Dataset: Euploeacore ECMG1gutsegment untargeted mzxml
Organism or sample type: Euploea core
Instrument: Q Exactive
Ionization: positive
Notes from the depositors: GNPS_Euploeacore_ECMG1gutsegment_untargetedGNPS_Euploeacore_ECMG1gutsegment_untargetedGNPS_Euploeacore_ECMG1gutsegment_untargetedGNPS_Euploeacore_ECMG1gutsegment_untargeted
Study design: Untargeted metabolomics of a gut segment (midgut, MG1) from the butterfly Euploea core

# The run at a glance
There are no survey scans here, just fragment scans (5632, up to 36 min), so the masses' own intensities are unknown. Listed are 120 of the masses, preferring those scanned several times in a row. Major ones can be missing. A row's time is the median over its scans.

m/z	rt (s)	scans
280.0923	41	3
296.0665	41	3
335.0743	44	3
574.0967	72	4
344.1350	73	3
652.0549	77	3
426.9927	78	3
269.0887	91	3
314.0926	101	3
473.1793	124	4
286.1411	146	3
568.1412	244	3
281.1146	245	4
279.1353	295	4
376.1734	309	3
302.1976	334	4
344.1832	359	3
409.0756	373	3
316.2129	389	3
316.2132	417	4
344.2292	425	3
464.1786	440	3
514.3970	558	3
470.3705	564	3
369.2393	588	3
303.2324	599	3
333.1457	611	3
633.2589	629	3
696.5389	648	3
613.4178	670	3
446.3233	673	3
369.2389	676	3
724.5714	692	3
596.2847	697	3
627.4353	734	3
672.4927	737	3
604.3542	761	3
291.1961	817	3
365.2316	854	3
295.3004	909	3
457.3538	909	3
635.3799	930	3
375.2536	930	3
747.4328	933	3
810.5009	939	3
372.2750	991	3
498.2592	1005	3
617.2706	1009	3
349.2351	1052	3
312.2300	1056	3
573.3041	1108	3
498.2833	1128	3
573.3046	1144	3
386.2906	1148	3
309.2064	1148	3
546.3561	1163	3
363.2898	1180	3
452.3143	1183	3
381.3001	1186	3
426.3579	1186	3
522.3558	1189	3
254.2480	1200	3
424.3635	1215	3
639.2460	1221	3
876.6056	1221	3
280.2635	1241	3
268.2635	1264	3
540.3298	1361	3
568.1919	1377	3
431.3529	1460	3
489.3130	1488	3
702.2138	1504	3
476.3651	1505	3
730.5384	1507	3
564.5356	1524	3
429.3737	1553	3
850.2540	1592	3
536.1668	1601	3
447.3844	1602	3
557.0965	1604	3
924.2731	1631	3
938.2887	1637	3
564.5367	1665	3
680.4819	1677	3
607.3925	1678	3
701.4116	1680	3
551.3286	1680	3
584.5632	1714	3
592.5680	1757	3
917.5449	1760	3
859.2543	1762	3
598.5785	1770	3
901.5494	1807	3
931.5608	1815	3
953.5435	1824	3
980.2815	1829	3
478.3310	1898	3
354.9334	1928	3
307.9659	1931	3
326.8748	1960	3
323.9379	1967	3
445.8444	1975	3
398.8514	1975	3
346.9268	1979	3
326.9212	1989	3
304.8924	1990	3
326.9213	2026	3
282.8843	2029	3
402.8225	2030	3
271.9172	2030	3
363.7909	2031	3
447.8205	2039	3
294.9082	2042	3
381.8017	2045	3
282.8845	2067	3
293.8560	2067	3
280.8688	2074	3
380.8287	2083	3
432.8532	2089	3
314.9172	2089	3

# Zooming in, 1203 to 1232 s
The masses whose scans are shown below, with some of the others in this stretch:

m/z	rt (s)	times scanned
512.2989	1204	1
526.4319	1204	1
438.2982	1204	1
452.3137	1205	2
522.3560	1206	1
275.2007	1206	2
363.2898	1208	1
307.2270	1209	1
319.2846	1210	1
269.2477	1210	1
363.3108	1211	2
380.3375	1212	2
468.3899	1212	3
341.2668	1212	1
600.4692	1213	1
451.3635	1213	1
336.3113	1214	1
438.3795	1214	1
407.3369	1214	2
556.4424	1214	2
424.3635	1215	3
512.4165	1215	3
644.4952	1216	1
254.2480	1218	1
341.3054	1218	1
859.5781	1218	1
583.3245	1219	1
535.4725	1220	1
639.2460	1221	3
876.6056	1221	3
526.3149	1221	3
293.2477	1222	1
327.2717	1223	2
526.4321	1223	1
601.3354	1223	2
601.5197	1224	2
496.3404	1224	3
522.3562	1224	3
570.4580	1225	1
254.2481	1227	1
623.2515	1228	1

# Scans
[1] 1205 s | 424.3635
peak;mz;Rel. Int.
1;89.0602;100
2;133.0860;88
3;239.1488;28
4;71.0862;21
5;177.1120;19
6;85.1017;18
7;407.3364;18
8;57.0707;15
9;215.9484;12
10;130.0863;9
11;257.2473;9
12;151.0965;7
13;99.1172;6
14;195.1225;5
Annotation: Likely Laureth-5, CCCCCCCCCCCCOCCOCCOCCOCCOCCO or a close isomer (C22H46O6, [M+NH4]+). Class: Organooxygen compounds.
Fragment ions: m/z 57.0707 C4H9+; m/z 71.0862 C5H11+; m/z 85.1017 C6H13+; m/z 99.1172 C7H15+; m/z 151.0965 C6H15O4+; m/z 195.1225 C8H19O5+; m/z 239.1488 C10H23O6+; m/z 407.3364 C22H47O6+ loss of NH3

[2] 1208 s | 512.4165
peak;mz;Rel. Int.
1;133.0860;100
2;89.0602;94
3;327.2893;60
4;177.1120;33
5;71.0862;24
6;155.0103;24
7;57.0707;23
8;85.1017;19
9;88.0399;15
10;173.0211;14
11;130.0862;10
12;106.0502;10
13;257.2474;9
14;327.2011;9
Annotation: The ion is C26H58NO8+. Class: Organooxygen compounds.
Fragment ions: m/z 57.0707 C4H9+; m/z 71.0862 C5H11+; m/z 85.1017 C6H13+; m/z 89.0602 C4H9O2+; m/z 133.0860 C6H13O3+; m/z 177.1120 C8H17O4+; m/z 257.2474 C16H33O2+; m/z 327.2011 C14H31O8+

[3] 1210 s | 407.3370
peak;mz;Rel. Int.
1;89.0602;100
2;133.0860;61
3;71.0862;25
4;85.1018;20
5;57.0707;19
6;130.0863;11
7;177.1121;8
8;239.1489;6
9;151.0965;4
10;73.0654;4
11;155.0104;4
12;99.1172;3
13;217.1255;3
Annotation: Elutes with scan 1, and together they fit one molecule, C22H46O6, as [M+NH4]+ there and [M+H]+ here. Level 2: Laureth-5 | C22H46O6 | [M+H]+ | CCCCCCCCCCCCOCCOCCOCCOCCOCCO Chain isomers are possible. (Organic oxygen compounds / Organooxygen compounds).
Fragment ions: m/z 57.0707 C4H9+; m/z 71.0862 C5H11+; m/z 73.0654 C4H9O+; m/z 85.1018 C6H13+; m/z 99.1172 C7H15+; m/z 151.0965 C6H15O4+; m/z 239.1489 C10H23O6+

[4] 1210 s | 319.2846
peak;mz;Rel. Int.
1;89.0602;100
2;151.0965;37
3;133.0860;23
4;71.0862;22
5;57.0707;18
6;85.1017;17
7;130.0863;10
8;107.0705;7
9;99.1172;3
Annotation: [M+H]+ of Triethylene Glycol Monododecyl Ether (C18H38O4); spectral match. CCCCCCCCCCCCOCCOCCOCCO Chain isomers are possible.
Fragment ions: m/z 57.0707 C4H9+; m/z 71.0862 C5H11+; m/z 85.1017 C6H13+; m/z 99.1172 C7H15+; m/z 107.0705 C4H11O3+; m/z 151.0965 C6H15O4+

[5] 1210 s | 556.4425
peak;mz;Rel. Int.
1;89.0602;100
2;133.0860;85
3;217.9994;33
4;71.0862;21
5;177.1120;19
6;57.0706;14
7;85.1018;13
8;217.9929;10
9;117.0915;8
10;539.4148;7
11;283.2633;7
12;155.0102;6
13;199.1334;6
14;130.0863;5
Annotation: [M+NH4]+ of C28H58O9; a weak lead is Octaethylene glycol monododecyl ether, CCCCCCCCCCCCOCCOCCOCCOCCOCCOCCOCCOCCO or something close to it. Class: Organooxygen compounds.
Fragment ions: m/z 57.0706 C4H9+; m/z 71.0862 C5H11+; m/z 85.1018 C6H13+; m/z 89.0602 C4H9O2+; m/z 117.0915 C6H13O2+; m/z 133.0860 C6H13O3+; m/z 177.1120 C8H17O4+; m/z 199.1334 C11H19O3+; m/z 283.2633 C18H35O2+; m/z 539.4148 C28H59O9+ loss of NH3

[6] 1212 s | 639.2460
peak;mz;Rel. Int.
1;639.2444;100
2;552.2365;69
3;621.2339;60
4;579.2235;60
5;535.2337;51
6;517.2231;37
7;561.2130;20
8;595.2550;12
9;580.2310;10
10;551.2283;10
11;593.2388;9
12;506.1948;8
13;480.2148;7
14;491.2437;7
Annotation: Likely formula C35H34N4O8 ([M+H]+, ion C35H35N4O8+). Class: Tetrapyrroles and derivatives.
Fragment ions: m/z 480.2148 C26H30N3O6+; m/z 551.2283 C32H31N4O5+ loss of C3H4O3; m/z 561.2130 C33H29N4O5+ loss of C2H6O3; m/z 579.2235 C33H31N4O6+ loss of C2H4O2; m/z 593.2388 C34H33N4O6+ loss of CH2O2; m/z 595.2550 C34H35N4O6+ loss of CO2; m/z 621.2339 C35H33N4O7+ loss of H2O; m/z 639.2444 precursor

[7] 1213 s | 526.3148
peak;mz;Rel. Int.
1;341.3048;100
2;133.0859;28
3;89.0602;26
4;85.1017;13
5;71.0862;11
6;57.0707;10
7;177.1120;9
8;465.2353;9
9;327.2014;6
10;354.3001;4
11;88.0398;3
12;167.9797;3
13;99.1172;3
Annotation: The ion is C24H49NO9P+. Class: Glycerophospholipids.
Fragment ions: m/z 57.0707 C4H9+; m/z 71.0862 C5H11+; m/z 85.1017 C6H13+; m/z 89.0602 C4H9O2+; m/z 133.0859 C6H13O3+; m/z 177.1120 C8H17O4+; m/z 341.3048 C21H41O3+

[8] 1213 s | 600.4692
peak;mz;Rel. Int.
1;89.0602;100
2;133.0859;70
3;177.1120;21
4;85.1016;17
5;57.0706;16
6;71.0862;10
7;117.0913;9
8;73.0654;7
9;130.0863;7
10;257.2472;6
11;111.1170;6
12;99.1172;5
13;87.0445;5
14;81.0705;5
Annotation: Tentative composition C30H66NO10+. This spectrum alone may not be enough to confirm it.
Fragment ions: m/z 57.0706 C4H9+; m/z 71.0862 C5H11+; m/z 73.0654 C4H9O+; m/z 81.0705 C6H9+; m/z 85.1016 C6H13+; m/z 87.0445 C4H7O2+; m/z 89.0602 C4H9O2+; m/z 99.1172 C7H15+; m/z 111.1170 C8H15+; m/z 117.0913 C6H13O2+; m/z 133.0859 C6H13O3+; m/z 177.1120 C8H17O4+; m/z 257.2472 C16H33O2+

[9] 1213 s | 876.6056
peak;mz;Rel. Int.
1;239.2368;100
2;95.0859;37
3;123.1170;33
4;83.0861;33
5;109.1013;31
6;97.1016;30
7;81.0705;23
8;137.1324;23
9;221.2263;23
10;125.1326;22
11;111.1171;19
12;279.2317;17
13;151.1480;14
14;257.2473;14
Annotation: Low-mass fragments fit 151.1480 C11H19+, 137.1324 C10H17+, 125.1326 C9H17+, 123.1170 C9H15+, 111.1171 C8H15+, 109.1013 C8H13+, 97.1016 C7H13+, 95.0859 C7H11+, 83.0861 C6H11+, 81.0705 C6H9+. No confident formula. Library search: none.

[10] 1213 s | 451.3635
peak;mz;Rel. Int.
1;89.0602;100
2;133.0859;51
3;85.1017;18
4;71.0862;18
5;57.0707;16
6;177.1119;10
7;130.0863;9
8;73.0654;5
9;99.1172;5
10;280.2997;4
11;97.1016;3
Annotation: [M+H]+ of C24H50O7; a weak lead is Hexaethylene glycol monododecyl ether, CCCCCCCCCCCCOCCOCCOCCOCCOCCOCCO or something close to it. Class: Organooxygen compounds.
Fragment ions: m/z 57.0707 C4H9+; m/z 71.0862 C5H11+; m/z 73.0654 C4H9O+; m/z 85.1017 C6H13+; m/z 99.1172 C7H15+

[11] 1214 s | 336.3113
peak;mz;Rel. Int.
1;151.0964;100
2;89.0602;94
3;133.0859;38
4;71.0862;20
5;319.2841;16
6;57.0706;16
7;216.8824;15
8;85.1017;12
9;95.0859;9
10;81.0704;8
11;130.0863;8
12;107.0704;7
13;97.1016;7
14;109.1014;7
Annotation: Appears at about the same time as scan 4, and together they fit one molecule, C18H38O4, as [M+H]+ there and [M+NH4]+ here. [M+NH4]+ of C18H38O4; a weak lead is Triethylene Glycol Monododecyl Ether, CCCCCCCCCCCCOCCOCCOCCO or something close to it. Class: Organooxygen compounds.
Fragment ions: m/z 57.0706 C4H9+; m/z 71.0862 C5H11+; m/z 81.0704 C6H9+; m/z 85.1017 C6H13+; m/z 95.0859 C7H11+; m/z 97.1016 C7H13+; m/z 107.0704 C4H11O3+; m/z 109.1014 C8H13+; m/z 151.0964 C6H15O4+; m/z 319.2841 C18H39O4+ loss of NH3

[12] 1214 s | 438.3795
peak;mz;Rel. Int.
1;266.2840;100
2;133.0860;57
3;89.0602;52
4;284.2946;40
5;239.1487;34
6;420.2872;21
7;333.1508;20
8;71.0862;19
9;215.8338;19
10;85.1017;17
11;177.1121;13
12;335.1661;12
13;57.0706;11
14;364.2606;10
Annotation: Likely formula C23H48O6 ([M+NH4]+, ion C23H52NO6+).

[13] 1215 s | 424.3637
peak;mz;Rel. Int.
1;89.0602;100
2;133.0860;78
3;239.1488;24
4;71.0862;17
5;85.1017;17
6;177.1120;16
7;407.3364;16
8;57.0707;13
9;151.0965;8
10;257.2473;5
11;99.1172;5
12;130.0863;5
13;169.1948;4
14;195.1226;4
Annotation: Likely Laureth-5, CCCCCCCCCCCCOCCOCCOCCOCCOCCO or a close isomer (C22H46O6, [M+NH4]+). Class: Organooxygen compounds.
Fragment ions: m/z 57.0707 C4H9+; m/z 71.0862 C5H11+; m/z 85.1017 C6H13+; m/z 99.1172 C7H15+; m/z 151.0965 C6H15O4+; m/z 169.1948 C12H25+; m/z 195.1226 C8H19O5+; m/z 239.1488 C10H23O6+; m/z 407.3364 C22H47O6+ loss of NH3

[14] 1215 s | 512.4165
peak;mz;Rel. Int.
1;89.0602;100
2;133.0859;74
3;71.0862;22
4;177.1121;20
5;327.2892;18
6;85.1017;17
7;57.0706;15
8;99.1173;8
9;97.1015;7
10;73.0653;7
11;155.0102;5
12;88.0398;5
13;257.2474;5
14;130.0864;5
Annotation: The ion is C26H58NO8+. Class: Organooxygen compounds.
Fragment ions: m/z 57.0706 C4H9+; m/z 71.0862 C5H11+; m/z 73.0653 C4H9O+; m/z 85.1017 C6H13+; m/z 89.0602 C4H9O2+; m/z 97.1015 C7H13+; m/z 99.1173 C7H15+; m/z 133.0859 C6H13O3+; m/z 177.1121 C8H17O4+; m/z 257.2474 C16H33O2+

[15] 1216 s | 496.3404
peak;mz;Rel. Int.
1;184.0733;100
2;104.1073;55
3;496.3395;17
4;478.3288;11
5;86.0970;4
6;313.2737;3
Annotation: lysophosphatidylcholine; LPC 16:0; C24H50NO7P; [M+H]+.
Fragment ions: m/z 86.0970 C5H12N+; m/z 104.1073 C5H14NO+; m/z 184.0733 C5H15NO4P+; m/z 478.3288 C24H49NO6P+ loss of H2O; m/z 496.3395 precursor

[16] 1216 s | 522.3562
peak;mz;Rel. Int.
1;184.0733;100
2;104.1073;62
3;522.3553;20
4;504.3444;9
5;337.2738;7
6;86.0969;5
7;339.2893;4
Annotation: Level 3: LPC 18:1 | C26H52NO7P | [M+H]+.
Fragment ions: m/z 86.0969 C5H12N+; m/z 104.1073 C5H14NO+; m/z 184.0733 C5H15NO4P+; m/z 337.2738 C21H37O3+; m/z 504.3444 C26H51NO6P+ loss of H2O; m/z 522.3553 precursor

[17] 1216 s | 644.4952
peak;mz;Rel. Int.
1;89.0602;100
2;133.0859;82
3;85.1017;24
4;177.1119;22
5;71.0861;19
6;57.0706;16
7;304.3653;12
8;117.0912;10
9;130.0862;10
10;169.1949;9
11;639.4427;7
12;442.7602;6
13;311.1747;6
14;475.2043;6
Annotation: [M+NH4]+ of C32H66O11; a weak lead is CCCCCCCCCCCCOCCOCCOCCOCCOCCOCCOCCOCCOCCOCCO or something close to it. Class: Organooxygen compounds.
Fragment ions: m/z 57.0706 C4H9+; m/z 71.0861 C5H11+; m/z 85.1017 C6H13+; m/z 89.0602 C4H9O2+; m/z 117.0912 C6H13O2+; m/z 133.0859 C6H13O3+; m/z 169.1949 C12H25+; m/z 177.1119 C8H17O4+

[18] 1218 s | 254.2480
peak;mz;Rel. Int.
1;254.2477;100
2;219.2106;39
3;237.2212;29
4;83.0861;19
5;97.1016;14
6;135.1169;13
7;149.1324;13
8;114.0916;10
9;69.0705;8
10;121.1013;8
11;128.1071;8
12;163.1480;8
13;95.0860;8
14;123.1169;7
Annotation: Likely formula C16H31NO ([M+H]+, ion C16H32NO+). Class: Fatty Acyls.
Fragment ions: m/z 69.0705 C5H9+; m/z 83.0861 C6H11+; m/z 95.0860 C7H11+; m/z 97.1016 C7H13+; m/z 114.0916 C6H12NO+; m/z 121.1013 C9H13+; m/z 123.1169 C9H15+; m/z 128.1071 C7H14NO+; m/z 135.1169 C10H15+; m/z 219.2106 C16H27+ loss of H2O + NH3; m/z 237.2212 C16H29O+ loss of NH3; m/z 254.2477 precursor

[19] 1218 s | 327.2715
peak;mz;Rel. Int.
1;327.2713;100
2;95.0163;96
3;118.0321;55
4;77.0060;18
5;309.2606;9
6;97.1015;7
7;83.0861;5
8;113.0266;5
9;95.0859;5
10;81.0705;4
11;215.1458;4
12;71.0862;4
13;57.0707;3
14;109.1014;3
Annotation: Low-mass fragments fit 97.1015 C7H13+, 83.0861 C6H11+. No confident formula. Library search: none.

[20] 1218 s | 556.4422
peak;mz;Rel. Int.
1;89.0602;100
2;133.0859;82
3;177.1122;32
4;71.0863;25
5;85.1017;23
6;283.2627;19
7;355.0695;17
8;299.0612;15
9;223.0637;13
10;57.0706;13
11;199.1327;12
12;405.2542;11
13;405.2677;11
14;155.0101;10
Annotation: [M+NH4]+ of C28H58O9; a weak lead is Octaethylene glycol monododecyl ether, CCCCCCCCCCCCOCCOCCOCCOCCOCCOCCOCCOCCO or something close to it. Class: Organooxygen compounds.
Fragment ions: m/z 57.0706 C4H9+; m/z 71.0863 C5H11+; m/z 85.1017 C6H13+; m/z 89.0602 C4H9O2+; m/z 133.0859 C6H13O3+; m/z 177.1122 C8H17O4+; m/z 199.1327 C11H19O3+; m/z 283.2627 C18H35O2+

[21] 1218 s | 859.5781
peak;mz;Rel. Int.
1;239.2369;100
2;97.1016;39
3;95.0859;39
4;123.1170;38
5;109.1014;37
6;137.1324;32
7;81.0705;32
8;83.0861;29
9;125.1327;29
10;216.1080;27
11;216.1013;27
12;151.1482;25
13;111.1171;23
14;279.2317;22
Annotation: Low-mass fragments fit 151.1482 C11H19+, 137.1324 C10H17+, 125.1327 C9H17+, 123.1170 C9H15+, 111.1171 C8H15+, 109.1014 C8H13+, 97.1016 C7H13+, 95.0859 C7H11+, 83.0861 C6H11+, 81.0705 C6H9+. No confident formula. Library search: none.

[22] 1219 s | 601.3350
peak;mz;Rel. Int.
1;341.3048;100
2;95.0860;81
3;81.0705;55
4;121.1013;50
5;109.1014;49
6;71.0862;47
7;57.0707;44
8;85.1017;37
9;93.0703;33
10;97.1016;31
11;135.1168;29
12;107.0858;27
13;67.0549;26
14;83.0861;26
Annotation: Probably LPI 18:0, C27H53O12P, as [M+H]+.
Fragment ions: m/z 57.0707 C4H9+; m/z 67.0549 C5H7+; m/z 71.0862 C5H11+; m/z 81.0705 C6H9+; m/z 83.0861 C6H11+; m/z 85.1017 C6H13+; m/z 93.0703 C7H9+; m/z 95.0860 C7H11+; m/z 97.1016 C7H13+; m/z 107.0858 C8H11+; m/z 109.1014 C8H13+; m/z 121.1013 C9H13+; m/z 135.1168 C10H15+; m/z 341.3048 C21H41O3+

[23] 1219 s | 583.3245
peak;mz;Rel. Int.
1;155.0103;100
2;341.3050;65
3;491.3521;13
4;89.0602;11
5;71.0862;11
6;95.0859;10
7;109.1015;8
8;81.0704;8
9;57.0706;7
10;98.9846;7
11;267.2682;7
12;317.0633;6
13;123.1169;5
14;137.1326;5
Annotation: Probably LPI 18:0, C27H53O12P, as [M+H-H2O]+.
Fragment ions: m/z 57.0706 C4H9+; m/z 71.0862 C5H11+; m/z 81.0704 C6H9+; m/z 89.0602 C4H9O2+; m/z 95.0859 C7H11+; m/z 98.9846 H4O4P+; m/z 109.1015 C8H13+; m/z 123.1169 C9H15+; m/z 137.1326 C10H17+; m/z 155.0103 C3H8O5P+; m/z 267.2682 C18H35O+; m/z 317.0633 C9H18O10P+; m/z 341.3050 C21H41O3+

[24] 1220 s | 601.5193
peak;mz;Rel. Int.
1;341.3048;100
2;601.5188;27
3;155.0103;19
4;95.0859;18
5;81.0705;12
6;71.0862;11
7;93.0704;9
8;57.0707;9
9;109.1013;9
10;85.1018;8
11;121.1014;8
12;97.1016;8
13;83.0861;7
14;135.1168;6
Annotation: Tentative composition C39H69O4+.
Fragment ions: m/z 57.0707 C4H9+; m/z 71.0862 C5H11+; m/z 81.0705 C6H9+; m/z 83.0861 C6H11+; m/z 85.1018 C6H13+; m/z 93.0704 C7H9+; m/z 95.0859 C7H11+; m/z 97.1016 C7H13+; m/z 109.1013 C8H13+; m/z 121.1014 C9H13+; m/z 135.1168 C10H15+; m/z 341.3048 C21H41O3+; m/z 601.5188 precursor

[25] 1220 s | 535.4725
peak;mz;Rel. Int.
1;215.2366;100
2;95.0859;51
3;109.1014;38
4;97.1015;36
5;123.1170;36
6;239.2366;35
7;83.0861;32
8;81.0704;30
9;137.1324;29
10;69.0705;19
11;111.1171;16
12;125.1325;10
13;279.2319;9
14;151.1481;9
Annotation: Tentative composition C34H63O4+.
Fragment ions: m/z 69.0705 C5H9+; m/z 81.0704 C6H9+; m/z 83.0861 C6H11+; m/z 95.0859 C7H11+; m/z 97.1015 C7H13+; m/z 109.1014 C8H13+; m/z 111.1171 C8H15+; m/z 123.1170 C9H15+; m/z 125.1325 C9H17+; m/z 137.1324 C10H17+; m/z 151.1481 C11H19+; m/z 215.2366 C14H31O+; m/z 239.2366 C16H31O+; m/z 279.2319 C18H31O2+

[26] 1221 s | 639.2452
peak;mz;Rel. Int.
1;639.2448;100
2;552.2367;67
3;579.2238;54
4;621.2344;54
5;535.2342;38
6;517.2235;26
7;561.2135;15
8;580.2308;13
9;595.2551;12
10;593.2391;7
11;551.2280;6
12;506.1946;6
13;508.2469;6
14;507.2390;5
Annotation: Likely formula C35H34N4O8 ([M+H]+, ion C35H35N4O8+). Class: Tetrapyrroles and derivatives.
Fragment ions: m/z 551.2280 C32H31N4O5+ loss of C3H4O3; m/z 561.2135 C33H29N4O5+ loss of C2H6O3; m/z 579.2238 C33H31N4O6+ loss of C2H4O2; m/z 593.2391 C34H33N4O6+ loss of CH2O2; m/z 595.2551 C34H35N4O6+ loss of CO2; m/z 621.2344 C35H33N4O7+ loss of H2O; m/z 639.2448 precursor

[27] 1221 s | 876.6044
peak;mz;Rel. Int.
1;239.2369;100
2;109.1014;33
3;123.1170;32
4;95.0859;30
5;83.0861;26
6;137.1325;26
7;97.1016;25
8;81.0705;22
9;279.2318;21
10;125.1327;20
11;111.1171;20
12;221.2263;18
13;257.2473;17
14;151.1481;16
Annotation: Low-mass fragments fit 151.1481 C11H19+, 137.1325 C10H17+, 125.1327 C9H17+, 123.1170 C9H15+, 111.1171 C8H15+, 109.1014 C8H13+, 97.1016 C7H13+, 95.0859 C7H11+, 83.0861 C6H11+, 81.0705 C6H9+. No confident formula. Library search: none.

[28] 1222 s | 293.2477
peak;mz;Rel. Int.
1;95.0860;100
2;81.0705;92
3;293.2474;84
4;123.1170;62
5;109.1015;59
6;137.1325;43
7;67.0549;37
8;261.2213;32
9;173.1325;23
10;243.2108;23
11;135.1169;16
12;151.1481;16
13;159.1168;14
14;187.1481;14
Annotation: Likely formula C19H32O2 ([M+H]+, ion C19H33O2+). Class: Fatty Acyls.
Fragment ions: m/z 67.0549 C5H7+; m/z 81.0705 C6H9+; m/z 95.0860 C7H11+; m/z 109.1015 C8H13+; m/z 123.1170 C9H15+; m/z 135.1169 C10H15+; m/z 137.1325 C10H17+; m/z 151.1481 C11H19+; m/z 159.1168 C12H15+; m/z 243.2108 C18H27+; m/z 261.2213 C18H29O+ loss of CH4O; m/z 293.2474 precursor

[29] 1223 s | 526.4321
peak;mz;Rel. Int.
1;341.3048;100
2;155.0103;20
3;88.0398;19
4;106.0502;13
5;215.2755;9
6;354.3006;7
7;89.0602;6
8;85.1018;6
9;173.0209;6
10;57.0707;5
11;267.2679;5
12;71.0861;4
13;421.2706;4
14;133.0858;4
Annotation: Tentative composition C27H60NO8+. This spectrum alone may not be enough to confirm it. Much of the strong signal is not assigned to this ion.

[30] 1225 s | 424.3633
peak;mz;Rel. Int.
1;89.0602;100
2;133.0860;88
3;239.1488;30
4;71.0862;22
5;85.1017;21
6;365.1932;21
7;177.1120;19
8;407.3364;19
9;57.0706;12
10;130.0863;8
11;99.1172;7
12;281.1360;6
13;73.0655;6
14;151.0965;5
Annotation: Likely Laureth-5, CCCCCCCCCCCCOCCOCCOCCOCCOCCO or a close isomer (C22H46O6, [M+NH4]+). Class: Organooxygen compounds.
Fragment ions: m/z 57.0706 C4H9+; m/z 71.0862 C5H11+; m/z 73.0655 C4H9O+; m/z 85.1017 C6H13+; m/z 99.1172 C7H15+; m/z 151.0965 C6H15O4+; m/z 239.1488 C10H23O6+; m/z 407.3364 C22H47O6+ loss of NH3

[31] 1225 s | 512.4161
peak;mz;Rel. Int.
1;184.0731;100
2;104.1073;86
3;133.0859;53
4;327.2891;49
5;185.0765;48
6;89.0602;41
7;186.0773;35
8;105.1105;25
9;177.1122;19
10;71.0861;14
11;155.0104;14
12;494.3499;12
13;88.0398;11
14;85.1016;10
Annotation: Low-mass fragments fit 104.1073 C5H14NO+, 89.0602 C4H9O2+, 88.0398 C3H6NO2+, 85.1016 C6H13+, 71.0861 C5H11+. No confident formula. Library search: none.

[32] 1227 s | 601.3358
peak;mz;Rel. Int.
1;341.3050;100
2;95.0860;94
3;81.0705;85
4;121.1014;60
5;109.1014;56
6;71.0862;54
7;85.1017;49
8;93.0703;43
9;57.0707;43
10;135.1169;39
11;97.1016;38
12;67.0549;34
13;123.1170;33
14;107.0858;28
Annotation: Probably LPI 18:0, C27H53O12P, as [M+H]+.
Fragment ions: m/z 57.0707 C4H9+; m/z 67.0549 C5H7+; m/z 71.0862 C5H11+; m/z 81.0705 C6H9+; m/z 85.1017 C6H13+; m/z 93.0703 C7H9+; m/z 95.0860 C7H11+; m/z 97.1016 C7H13+; m/z 107.0858 C8H11+; m/z 109.1014 C8H13+; m/z 121.1014 C9H13+; m/z 123.1170 C9H15+; m/z 135.1169 C10H15+; m/z 341.3050 C21H41O3+

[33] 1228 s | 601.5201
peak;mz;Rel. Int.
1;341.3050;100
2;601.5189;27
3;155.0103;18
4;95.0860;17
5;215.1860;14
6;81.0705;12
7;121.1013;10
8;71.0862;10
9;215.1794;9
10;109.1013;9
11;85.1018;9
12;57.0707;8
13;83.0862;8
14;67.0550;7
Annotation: Tentative composition C39H69O4+.
Fragment ions: m/z 57.0707 C4H9+; m/z 67.0550 C5H7+; m/z 71.0862 C5H11+; m/z 81.0705 C6H9+; m/z 83.0862 C6H11+; m/z 85.1018 C6H13+; m/z 95.0860 C7H11+; m/z 109.1013 C8H13+; m/z 121.1013 C9H13+; m/z 215.1794 C16H23+; m/z 341.3050 C21H41O3+; m/z 601.5189 precursor

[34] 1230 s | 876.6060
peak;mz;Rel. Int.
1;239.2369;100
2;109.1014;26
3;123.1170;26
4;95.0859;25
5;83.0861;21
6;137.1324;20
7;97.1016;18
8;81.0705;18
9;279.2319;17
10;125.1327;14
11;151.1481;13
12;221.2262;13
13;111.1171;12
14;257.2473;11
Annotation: Low-mass fragments fit 151.1481 C11H19+, 137.1324 C10H17+, 125.1327 C9H17+, 123.1170 C9H15+, 111.1171 C8H15+, 109.1014 C8H13+, 97.1016 C7H13+, 95.0859 C7H11+, 83.0861 C6H11+, 81.0705 C6H9+. No confident formula. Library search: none.

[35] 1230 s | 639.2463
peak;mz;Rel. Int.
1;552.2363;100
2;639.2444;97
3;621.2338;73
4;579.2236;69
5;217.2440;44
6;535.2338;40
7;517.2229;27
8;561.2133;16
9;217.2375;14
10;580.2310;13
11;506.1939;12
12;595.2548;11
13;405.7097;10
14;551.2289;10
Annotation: Likely formula C35H34N4O8 ([M+H]+, ion C35H35N4O8+).

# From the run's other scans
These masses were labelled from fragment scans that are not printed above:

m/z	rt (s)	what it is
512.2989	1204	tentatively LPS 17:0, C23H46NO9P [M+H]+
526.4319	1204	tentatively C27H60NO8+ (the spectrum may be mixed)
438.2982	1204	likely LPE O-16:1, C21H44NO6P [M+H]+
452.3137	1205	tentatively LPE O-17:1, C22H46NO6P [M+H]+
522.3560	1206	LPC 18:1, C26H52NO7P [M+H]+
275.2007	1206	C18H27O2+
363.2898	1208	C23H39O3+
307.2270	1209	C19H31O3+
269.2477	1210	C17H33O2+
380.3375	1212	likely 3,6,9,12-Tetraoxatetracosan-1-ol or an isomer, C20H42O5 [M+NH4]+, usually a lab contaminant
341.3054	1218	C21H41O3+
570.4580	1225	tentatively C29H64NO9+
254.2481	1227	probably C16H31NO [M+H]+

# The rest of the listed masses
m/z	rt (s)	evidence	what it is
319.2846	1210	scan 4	putatively Triethylene Glycol Monododecyl Ether or an isomer, C18H38O4 [M+H]+, usually a lab contaminant
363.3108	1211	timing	probably [M+H]+ of the molecule that gives 380.3375 (likely 3,6,9,12-Tetraoxatetracosan-1-ol or an isomer), usually a lab contaminant
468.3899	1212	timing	probably [M+NH4]+ of the molecule that gives 451.3635 (tentatively Hexaethylene glycol monododecyl ether or an isomer), usually a lab contaminant
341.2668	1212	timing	probably [M+Na]+ of the molecule that gives 319.2846 (putatively Triethylene Glycol Monododecyl Ether or an isomer), usually a lab contaminant
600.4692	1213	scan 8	tentatively C30H66NO10+
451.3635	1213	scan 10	tentatively Hexaethylene glycol monododecyl ether or an isomer, C24H50O7 [M+H]+, usually a lab contaminant
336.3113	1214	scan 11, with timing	probably [M+NH4]+ of the molecule that gives 319.2846 (putatively Triethylene Glycol Monododecyl Ether or an isomer), usually a lab contaminant
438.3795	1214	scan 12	probably C23H48O6 [M+NH4]+
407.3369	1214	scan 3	putatively Laureth-5 or an isomer, C22H46O6 [M+H]+, usually a lab contaminant
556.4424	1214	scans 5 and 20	tentatively Octaethylene glycol monododecyl ether or an isomer, C28H58O9 [M+NH4]+, usually a lab contaminant
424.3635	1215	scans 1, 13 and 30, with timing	probably [M+NH4]+ of the molecule that gives 407.3369 (putatively Laureth-5 or an isomer), usually a lab contaminant
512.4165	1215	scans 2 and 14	C26H58NO8+, in a PEG-type series, so probably a contaminant
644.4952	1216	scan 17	tentatively CCCCCCCCCCCCOCCOCCOCCOCCOCCOCCOCCOCCOCCOCCO or an isomer, C32H66O11 [M+NH4]+, usually a lab contaminant
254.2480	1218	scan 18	probably C16H31NO [M+H]+
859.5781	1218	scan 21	unknown
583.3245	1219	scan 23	likely LPI 18:0, C27H53O12P [M+H-H2O]+
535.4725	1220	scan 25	tentatively C34H63O4+
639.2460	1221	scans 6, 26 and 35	probably C35H34N4O8 [M+H]+
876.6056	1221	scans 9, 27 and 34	unknown
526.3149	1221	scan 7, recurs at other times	C24H49NO9P+ (perhaps background, or a peak's tail)
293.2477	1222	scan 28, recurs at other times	probably C19H32O2 [M+H]+ (perhaps background, or a peak's tail)
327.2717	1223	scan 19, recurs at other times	unknown (perhaps background, or a peak's tail)
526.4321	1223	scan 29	tentatively C27H60NO8+ (the spectrum may be mixed)
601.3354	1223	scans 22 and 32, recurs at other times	likely LPI 18:0, C27H53O12P [M+H]+ (perhaps background, or a peak's tail)
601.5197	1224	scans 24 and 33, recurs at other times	tentatively C39H69O4+ (perhaps background, or a peak's tail)
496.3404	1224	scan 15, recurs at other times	LPC 16:0, C24H50NO7P [M+H]+ (perhaps background, or a peak's tail)
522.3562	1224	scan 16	LPC 18:1, C26H52NO7P [M+H]+
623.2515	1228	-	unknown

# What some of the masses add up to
- At 1210 s, 3 masses probably come from one molecule, putatively Triethylene Glycol Monododecyl Ether or an isomer (C18H38O4), usually a lab contaminant: 319.2846 [M+H]+, 341.2668 [M+Na]+ and 336.3113 [M+NH4]+.
- At 1212 s, 2 masses probably come from one molecule, likely 3,6,9,12-Tetraoxatetracosan-1-ol or an isomer (C20H42O5), usually a lab contaminant: 380.3375 [M+NH4]+ and 363.3108 [M+H]+.
- At 1213 s, 2 masses probably come from one molecule, tentatively Hexaethylene glycol monododecyl ether or an isomer (C24H50O7), usually a lab contaminant: 451.3635 [M+H]+ and 468.3899 [M+NH4]+.
- At 1214 s, 2 masses probably come from one molecule, putatively Laureth-5 or an isomer (C22H46O6), usually a lab contaminant: 407.3369 [M+H]+ and 424.3635 [M+NH4]+.